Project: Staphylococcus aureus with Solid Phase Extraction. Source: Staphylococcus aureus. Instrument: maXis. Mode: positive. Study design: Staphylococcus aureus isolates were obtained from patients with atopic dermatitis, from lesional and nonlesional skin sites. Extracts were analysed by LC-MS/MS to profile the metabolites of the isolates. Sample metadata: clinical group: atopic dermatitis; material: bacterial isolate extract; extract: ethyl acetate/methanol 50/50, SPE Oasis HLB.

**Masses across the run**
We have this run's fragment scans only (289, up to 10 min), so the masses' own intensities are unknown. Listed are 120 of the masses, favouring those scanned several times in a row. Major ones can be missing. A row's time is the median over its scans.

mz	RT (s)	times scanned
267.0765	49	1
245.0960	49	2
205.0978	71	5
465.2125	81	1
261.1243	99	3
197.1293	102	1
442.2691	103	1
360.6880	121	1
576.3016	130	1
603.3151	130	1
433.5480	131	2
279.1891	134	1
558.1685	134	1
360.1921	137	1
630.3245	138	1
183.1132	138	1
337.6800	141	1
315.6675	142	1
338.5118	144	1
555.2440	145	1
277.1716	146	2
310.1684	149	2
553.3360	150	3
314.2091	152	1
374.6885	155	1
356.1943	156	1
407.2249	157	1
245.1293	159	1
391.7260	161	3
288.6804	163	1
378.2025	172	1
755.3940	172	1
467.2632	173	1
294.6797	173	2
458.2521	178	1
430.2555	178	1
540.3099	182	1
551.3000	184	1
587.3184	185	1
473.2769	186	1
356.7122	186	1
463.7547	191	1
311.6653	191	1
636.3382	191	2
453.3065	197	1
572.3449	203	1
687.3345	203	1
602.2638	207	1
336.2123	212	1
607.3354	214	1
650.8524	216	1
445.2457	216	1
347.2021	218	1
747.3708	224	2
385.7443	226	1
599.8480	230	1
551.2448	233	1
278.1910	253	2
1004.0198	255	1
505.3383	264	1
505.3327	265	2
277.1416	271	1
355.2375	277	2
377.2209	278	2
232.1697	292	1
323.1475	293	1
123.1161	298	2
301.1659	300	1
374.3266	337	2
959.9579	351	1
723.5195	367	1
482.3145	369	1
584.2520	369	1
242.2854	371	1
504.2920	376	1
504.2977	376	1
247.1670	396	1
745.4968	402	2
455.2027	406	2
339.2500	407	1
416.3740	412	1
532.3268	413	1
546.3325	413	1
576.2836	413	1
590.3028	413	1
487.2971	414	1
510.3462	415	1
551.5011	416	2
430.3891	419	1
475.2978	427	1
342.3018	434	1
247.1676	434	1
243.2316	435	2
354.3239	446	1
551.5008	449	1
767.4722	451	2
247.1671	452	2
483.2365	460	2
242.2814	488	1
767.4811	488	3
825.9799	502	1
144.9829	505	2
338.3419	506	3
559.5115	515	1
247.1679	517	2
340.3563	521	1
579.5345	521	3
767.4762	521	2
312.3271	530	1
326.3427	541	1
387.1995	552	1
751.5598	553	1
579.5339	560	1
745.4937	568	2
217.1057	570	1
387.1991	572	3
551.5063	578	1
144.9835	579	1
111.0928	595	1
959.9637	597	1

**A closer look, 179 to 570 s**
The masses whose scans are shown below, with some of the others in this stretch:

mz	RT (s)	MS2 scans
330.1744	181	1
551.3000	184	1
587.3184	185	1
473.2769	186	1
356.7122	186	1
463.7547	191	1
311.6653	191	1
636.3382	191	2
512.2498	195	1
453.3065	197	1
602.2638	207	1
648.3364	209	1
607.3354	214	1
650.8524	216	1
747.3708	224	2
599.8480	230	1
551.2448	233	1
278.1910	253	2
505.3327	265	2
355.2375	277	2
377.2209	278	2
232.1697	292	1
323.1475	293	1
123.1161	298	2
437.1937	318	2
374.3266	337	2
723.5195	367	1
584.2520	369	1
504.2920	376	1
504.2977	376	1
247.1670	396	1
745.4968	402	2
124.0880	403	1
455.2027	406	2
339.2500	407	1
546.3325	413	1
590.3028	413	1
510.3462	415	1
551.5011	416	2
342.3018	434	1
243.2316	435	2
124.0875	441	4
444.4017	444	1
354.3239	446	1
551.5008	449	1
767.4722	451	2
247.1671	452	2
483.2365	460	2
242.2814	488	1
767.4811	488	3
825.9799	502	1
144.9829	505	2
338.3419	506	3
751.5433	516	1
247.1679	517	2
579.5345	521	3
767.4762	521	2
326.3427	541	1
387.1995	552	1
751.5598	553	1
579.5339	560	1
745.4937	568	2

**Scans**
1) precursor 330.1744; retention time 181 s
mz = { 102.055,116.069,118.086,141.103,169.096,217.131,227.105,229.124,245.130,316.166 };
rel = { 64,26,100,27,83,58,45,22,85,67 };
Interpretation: Tentative composition C16H28NO4S+. Much of the strong signal is not assigned to this ion.

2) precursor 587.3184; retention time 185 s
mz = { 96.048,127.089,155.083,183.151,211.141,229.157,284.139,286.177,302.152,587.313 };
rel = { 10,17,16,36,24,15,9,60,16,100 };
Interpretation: Likely formula C29H42N6O7 ([M+H]+, ion C29H43N6O7+). Estimated probability 0.87. Likely class: Polypeptides. A better scan would help confirm this.
Peak assignments:
  587.313 C29H43N6O7+ precursor
  284.139 C16H18N3O2+
  229.157 C16H21O+
  155.083 C7H11N2O2+
Candidates for C29H42N6O7 [M+H]+, with the chance of each:
  10% CC(C)CC(NC(=O)C1CCCN1C(=O)C(Cc1ccccc1)NC(=O)C1CCCN1C(=O)CN)C(=O)NCC(=O)O (in silico)
  5% CCC(C)C(NC(=O)C1CCCN1C(=O)C(Cc1ccccc1)NC(=O)C1CCCN1C(=O)CN)C(=O)NCC(=O)O (in silico)
  85% none of these

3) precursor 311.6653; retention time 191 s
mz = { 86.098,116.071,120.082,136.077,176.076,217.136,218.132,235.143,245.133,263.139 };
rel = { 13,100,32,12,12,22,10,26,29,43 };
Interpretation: By mass alone: 86.098 C5H12N+. No formula scored well. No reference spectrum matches.

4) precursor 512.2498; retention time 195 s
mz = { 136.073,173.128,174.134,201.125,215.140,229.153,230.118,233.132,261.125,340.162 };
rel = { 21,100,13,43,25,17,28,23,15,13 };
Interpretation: No formula scored well. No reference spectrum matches.

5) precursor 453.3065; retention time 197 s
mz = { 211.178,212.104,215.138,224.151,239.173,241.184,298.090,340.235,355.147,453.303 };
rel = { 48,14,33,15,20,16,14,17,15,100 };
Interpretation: No formula scored well. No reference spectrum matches.

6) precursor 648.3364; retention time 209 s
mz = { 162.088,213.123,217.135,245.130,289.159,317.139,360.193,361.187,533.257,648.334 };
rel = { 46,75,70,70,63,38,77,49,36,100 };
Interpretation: Likely formula C35H45N5O7 ([M+H]+, ion C35H46N5O7+). A better scan would help confirm this. Estimated probability 0.74.
Peak assignments:
  648.334 C35H46N5O7+ precursor
  289.159 C21H21O+
  217.135 C13H17N2O+
  213.123 C10H17N2O3+

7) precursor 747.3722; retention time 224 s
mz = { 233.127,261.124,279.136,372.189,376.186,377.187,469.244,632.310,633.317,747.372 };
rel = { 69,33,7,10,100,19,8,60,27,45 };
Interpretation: Likely formula C39H50N6O9 ([M+H]+, ion C39H51N6O9+). A better scan would help confirm this. Estimated probability 0.92.
Peak assignments:
  747.372 C39H51N6O9+ precursor
  632.310 C34H42N5O7+ (C5H9NO2 lost)
  233.127 C13H17N2O2+
Candidates for C39H50N6O9 [M+H]+, with the chance of each:
  16% CC(C)CC(NC(=O)C(Cc1ccccc1)NC(=O)C1CCC(=O)N1)C(=O)N1CCCC1C(=O)NC(Cc1ccc(O)cc1)C(=O)N1CCCC1C(=O)O (in silico)
  84% none of these

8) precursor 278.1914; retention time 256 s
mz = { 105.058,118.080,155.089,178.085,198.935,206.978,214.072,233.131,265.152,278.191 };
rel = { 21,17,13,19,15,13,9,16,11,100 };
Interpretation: Composition C20H24N+; not identified further. A better scan would help confirm this.

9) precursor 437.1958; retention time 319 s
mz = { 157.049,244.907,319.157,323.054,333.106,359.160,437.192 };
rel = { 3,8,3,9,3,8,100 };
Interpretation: Tentative composition C24H30NaO6+. This ion alone may not settle the call. Estimated probability 0.69.
Peak assignments:
  437.192 C24H30NaO6+ precursor
  333.106 C19H18NaO4+ (C5H12O2 lost)
  323.054 C16H12NaO6+ (C8H18 lost)
  157.049 C7H9O4+

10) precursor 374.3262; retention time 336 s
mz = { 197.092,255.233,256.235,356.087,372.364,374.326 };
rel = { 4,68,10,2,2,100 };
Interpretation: [M]+ of C21H44NO4; a weak lead is bis(2-hydroxyethyl)-methyl-(2-tetradecanoyloxyethyl)azanium, CCCCCCCCCCCCCC(=O)OCC[N+](C)(CCO)CCO or something close to it. A better scan would help confirm this. Estimated probability 0.53.
Peak assignments:
  374.326 C21H44NO4+ precursor
  255.233 C16H31O2+ (C5H13NO2 lost)

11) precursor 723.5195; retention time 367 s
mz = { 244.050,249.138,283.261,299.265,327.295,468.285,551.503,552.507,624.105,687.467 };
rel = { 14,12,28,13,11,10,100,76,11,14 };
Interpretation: Tentative composition C38H76O10P+.
Peak assignments:
  551.503 C35H67O4+ (C3H9O6P lost)
  283.261 C18H35O2+

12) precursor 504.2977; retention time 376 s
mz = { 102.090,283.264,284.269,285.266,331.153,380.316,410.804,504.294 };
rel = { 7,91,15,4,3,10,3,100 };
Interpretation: Formula candidates: C25H46NO7S+, score 0.12. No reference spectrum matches.

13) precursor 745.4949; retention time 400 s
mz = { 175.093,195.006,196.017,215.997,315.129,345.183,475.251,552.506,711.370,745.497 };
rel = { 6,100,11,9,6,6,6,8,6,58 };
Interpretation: Likely formula C38H75O10P ([M+Na]+, ion C38H75NaO10P+). Estimated probability 0.80.

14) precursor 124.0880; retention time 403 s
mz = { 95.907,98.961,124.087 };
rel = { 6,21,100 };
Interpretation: Tentative composition C6H10N3+. A better scan would help confirm this.

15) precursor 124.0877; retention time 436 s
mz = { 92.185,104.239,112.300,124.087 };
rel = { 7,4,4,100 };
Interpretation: Tentative composition C6H10N3+. A better scan would help confirm this.

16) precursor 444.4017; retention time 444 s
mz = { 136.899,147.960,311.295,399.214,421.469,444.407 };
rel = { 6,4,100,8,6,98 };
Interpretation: Formula candidates: C26H54NO4+, score 0.44. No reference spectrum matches.

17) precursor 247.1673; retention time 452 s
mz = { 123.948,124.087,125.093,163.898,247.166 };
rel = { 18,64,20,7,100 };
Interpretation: Composition C12H19N6+; not identified further. A better scan would help confirm this. Estimated probability 0.93.
Peak assignments:
  247.166 C12H19N6+ precursor
  124.087 C6H10N3+ (C6H9N3 lost)

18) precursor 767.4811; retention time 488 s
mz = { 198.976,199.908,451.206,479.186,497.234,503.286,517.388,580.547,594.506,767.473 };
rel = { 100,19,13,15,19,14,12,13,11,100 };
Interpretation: Tentative composition C40H73NaO10P+.

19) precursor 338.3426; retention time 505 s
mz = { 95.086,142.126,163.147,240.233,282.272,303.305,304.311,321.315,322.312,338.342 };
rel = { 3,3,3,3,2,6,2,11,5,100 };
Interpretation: Likely the lipid FA 22:1 amide (C22H43NO, [M+H]+). Estimated probability 0.78.
Peak assignments:
  338.342 C22H44NO+ precursor
  322.312 C21H40NO+ (CH4 lost)
  321.315 C22H41O+ (NH3 lost)
  303.305 C22H39+ (H2O + NH3 lost)
  240.233 C15H30NO+ (C7H14 lost)
  163.147 C12H19+
  95.086 C7H11+

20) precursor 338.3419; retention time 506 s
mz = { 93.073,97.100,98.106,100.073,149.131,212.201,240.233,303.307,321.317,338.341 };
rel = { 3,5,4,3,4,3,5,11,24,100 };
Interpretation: Likely the lipid FA 22:1 amide (C22H43NO, [M+H]+). Estimated probability 0.75.
Peak assignments:
  338.341 C22H44NO+ precursor
  321.317 C22H41O+ (NH3 lost)
  303.307 C22H39+ (H2O + NH3 lost)
  240.233 C15H30NO+ (C7H14 lost)
  212.201 C13H26NO+ (C9H18 lost)
  149.131 C11H17+
  97.100 C7H13+

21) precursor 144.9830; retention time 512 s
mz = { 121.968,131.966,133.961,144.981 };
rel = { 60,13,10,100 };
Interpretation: Composition C5H2N2NaS+; not identified further. A better scan would help confirm this.

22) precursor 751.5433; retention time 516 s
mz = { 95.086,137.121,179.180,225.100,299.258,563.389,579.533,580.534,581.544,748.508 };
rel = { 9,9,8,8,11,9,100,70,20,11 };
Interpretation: Likely formula C40H79O10P ([M+H]+, ion C40H80O10P+). Estimated probability 0.92. Likely class: Glycerophospholipids.
Peak assignments:
  579.533 C37H71O4+ (C3H9O6P lost)
  299.258 C18H35O3+
  179.180 C13H23+
  95.086 C7H11+

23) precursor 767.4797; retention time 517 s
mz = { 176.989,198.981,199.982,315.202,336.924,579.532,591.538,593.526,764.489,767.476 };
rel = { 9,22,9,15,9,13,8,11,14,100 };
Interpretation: Tentative composition C40H73NaO10P+. A better scan would help confirm this.

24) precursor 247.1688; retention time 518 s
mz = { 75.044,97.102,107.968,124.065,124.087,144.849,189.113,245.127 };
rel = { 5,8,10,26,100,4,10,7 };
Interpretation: Tentative composition C16H23O2+. A better scan would help confirm this. Estimated probability 0.83.
Peak assignments:
  97.102 C7H13+ (C9H10O2 lost)
  75.044 C3H7O2+ (C13H16 lost)

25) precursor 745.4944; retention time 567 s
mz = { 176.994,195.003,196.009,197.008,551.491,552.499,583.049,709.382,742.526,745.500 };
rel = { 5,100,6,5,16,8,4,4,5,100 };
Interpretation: Likely formula C38H75O10P ([M+Na]+, ion C38H75NaO10P+). Estimated probability 0.88.

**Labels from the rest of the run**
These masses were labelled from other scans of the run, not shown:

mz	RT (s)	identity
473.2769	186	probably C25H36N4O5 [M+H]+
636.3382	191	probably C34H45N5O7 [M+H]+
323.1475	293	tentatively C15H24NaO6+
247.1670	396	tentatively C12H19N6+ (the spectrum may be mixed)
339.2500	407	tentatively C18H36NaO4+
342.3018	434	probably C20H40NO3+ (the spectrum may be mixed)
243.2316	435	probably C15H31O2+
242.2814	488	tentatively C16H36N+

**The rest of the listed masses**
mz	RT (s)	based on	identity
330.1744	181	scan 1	tentatively C16H28NO4S+ (the spectrum may be mixed)
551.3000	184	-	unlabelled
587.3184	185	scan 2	probably C29H42N6O7 [M+H]+
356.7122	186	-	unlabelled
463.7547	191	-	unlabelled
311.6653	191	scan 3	unlabelled
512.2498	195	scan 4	unlabelled
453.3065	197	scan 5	unlabelled
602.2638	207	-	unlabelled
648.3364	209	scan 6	probably C35H45N5O7 [M+H]+
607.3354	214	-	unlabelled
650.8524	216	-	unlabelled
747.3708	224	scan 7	probably C39H50N6O9 [M+H]+
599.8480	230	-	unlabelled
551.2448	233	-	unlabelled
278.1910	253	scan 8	probably C20H24N+
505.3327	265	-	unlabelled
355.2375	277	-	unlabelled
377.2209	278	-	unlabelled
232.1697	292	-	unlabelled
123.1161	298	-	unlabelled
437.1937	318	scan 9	tentatively C24H30NaO6+
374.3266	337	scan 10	tentatively bis(2-hydroxyethyl)-methyl-(2-tetradecanoyloxyethyl)azanium or an isomer, C21H44NO4 [M]+, usually a lab contaminant
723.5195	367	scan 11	tentatively C38H76O10P+
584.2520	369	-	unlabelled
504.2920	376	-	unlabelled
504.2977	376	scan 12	unlabelled
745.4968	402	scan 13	probably C38H75O10P [M+Na]+
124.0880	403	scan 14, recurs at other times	tentatively C6H10N3+ (perhaps background, or a peak's tail)
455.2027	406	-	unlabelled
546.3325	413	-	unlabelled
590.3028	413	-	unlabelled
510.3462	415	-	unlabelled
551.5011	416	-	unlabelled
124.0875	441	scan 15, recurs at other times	tentatively C6H10N3+ (perhaps background, or a peak's tail)
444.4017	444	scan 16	unlabelled
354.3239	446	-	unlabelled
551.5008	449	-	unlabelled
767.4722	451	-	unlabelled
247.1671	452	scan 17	probably C12H19N6+
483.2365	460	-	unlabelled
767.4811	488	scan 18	tentatively C40H73NaO10P+
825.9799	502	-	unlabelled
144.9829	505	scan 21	probably C5H2N2NaS+
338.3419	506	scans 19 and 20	likely FA 22:1 amide, C22H43NO [M+H]+, usually a lab contaminant
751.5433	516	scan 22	probably C40H79O10P [M+H]+
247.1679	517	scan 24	tentatively C16H23O2+
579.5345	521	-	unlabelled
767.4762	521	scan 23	tentatively C40H73NaO10P+
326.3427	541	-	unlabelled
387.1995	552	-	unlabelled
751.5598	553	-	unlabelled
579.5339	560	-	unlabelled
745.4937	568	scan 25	probably C38H75O10P [M+Na]+